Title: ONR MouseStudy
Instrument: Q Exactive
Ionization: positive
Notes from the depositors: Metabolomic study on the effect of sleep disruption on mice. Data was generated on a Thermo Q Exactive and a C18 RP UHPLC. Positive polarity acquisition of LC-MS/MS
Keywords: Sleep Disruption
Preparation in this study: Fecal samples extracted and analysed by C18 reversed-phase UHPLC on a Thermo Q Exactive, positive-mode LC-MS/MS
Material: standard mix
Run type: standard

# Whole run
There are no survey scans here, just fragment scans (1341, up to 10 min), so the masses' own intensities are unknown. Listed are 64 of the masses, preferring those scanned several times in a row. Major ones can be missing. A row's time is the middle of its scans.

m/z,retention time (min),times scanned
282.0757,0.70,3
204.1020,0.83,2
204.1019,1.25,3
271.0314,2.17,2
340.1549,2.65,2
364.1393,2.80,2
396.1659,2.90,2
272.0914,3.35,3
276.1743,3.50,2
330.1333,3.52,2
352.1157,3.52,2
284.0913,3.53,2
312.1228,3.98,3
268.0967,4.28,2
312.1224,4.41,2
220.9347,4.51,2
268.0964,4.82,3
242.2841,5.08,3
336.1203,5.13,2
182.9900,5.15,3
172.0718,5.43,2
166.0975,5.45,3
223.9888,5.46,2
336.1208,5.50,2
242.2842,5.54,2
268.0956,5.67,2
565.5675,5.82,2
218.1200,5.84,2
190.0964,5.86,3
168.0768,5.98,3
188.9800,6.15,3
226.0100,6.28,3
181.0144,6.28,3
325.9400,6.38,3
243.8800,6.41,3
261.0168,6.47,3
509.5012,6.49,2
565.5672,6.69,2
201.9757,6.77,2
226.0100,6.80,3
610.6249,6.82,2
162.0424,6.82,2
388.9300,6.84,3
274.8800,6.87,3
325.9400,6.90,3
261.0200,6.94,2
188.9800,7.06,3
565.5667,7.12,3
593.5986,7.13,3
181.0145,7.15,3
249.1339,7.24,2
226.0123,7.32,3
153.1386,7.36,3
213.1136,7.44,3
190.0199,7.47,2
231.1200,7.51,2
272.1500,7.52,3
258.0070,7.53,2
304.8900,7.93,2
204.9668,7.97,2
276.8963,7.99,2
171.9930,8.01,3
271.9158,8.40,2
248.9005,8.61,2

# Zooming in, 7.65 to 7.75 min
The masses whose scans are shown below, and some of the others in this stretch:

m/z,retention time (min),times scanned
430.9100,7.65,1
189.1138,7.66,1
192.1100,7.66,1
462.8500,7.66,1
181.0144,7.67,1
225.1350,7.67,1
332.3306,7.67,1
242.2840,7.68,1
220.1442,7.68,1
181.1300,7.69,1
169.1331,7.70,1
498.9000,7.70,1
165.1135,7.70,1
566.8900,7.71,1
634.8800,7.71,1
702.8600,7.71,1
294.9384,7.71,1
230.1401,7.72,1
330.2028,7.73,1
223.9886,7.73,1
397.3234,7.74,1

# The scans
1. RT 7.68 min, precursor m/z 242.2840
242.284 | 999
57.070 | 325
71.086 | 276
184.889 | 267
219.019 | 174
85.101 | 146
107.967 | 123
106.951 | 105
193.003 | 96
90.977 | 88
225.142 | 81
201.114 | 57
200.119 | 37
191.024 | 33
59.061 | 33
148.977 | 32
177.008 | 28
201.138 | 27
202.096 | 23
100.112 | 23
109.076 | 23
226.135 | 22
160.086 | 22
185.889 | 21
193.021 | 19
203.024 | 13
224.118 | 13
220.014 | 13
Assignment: Composition C16H36N+; not identified further.

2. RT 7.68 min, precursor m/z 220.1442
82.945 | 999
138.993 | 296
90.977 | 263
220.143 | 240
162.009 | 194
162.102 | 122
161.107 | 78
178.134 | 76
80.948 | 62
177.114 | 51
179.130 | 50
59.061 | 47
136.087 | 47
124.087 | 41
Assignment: Tentative composition C12H18N3O+. Another ion of the same compound would help confirm this. Much of the strong signal is not assigned to this ion.

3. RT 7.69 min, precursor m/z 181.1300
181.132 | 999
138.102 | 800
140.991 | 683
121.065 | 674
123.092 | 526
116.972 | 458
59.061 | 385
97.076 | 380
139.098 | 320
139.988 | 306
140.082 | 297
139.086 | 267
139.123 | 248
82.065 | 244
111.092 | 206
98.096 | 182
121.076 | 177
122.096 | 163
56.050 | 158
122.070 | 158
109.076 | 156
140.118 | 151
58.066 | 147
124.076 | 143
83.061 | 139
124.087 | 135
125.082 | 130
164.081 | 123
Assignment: By mass alone: 140.118 C7H14N3+, 139.123 C8H15N2+, 139.098 C6H11N4+, 125.082 C5H9N4+, 124.087 C6H10N3+, 121.076 C7H9N2+, 98.096 C6H12N+, 59.061 C2H7N2+, 58.066 C3H8N+, 56.050 C3H6N+. No confident formula. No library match.

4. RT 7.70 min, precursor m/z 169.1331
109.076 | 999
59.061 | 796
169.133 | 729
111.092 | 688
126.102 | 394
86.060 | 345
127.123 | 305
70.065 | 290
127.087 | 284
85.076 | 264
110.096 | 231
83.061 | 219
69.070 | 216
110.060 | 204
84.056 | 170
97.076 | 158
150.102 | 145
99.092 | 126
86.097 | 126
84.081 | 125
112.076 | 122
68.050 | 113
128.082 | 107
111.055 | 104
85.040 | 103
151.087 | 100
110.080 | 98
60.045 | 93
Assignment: Ion C9H17N2O+, likely [M+H]+ of C9H16N2O; structure open.
Peak assignments:
59.061 C2H7N2+
60.045 C2H6NO+
68.050 C4H6N+
69.070 C5H9+
70.065 C4H8N+ (C5H9NO lost)
83.061 C4H7N2+ (C5H10O lost)
84.081 C5H10N+ (C4H7NO lost)
85.040 C3H5N2O+ (C6H12 lost)
85.076 C4H9N2+ (C5H8O lost)
86.060 C4H8NO+ (C5H9N lost)
86.097 C5H12N+ (C4H5NO lost)
97.076 C5H9N2+ (C4H8O lost)
99.092 C5H11N2+ (C4H6O lost)
109.076 C6H9N2+ (C3H8O lost)
110.060 C6H8NO+ (C3H9N lost)
110.096 C7H12N+ (C2H5NO lost)
111.055 C5H7N2O+ (C4H10 lost)
111.092 C6H11N2+ (C3H6O lost)
112.076 C6H10NO+ (C3H7N lost)
127.087 C6H11N2O+ (C3H6 lost)
127.123 C7H15N2+ (C2H2O lost)
169.133 C9H17N2O+ precursor

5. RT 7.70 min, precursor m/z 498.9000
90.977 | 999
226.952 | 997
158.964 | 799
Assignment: Reads as salt cluster ion.

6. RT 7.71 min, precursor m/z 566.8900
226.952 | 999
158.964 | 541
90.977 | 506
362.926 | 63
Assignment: Reads as salt cluster ion.

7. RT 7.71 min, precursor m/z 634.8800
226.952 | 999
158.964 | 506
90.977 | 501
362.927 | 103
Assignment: Reads as salt cluster ion.

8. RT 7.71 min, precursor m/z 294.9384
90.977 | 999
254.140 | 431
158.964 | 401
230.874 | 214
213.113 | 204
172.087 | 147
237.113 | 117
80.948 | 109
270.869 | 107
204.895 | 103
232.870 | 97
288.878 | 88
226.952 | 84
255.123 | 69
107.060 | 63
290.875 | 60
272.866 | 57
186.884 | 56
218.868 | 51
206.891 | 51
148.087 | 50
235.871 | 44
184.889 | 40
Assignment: Reads as salt cluster ion.

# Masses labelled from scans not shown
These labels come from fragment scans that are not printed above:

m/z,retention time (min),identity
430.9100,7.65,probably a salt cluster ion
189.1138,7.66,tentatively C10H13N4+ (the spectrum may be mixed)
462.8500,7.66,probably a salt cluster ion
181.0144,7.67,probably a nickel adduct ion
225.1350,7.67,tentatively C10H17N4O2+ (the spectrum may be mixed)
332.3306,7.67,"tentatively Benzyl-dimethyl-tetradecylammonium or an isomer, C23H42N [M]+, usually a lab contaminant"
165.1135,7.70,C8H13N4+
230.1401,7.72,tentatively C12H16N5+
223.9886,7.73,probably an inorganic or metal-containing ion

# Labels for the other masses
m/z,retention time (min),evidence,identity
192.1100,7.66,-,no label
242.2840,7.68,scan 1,probably C16H36N+
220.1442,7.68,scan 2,tentatively C12H18N3O+ (the spectrum may be mixed)
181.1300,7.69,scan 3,no label
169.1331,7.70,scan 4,probably C9H16N2O [M+H]+
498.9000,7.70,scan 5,probably a salt cluster ion
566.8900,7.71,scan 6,probably a salt cluster ion
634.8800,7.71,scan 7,probably a salt cluster ion
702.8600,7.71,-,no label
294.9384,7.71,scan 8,probably a salt cluster ion
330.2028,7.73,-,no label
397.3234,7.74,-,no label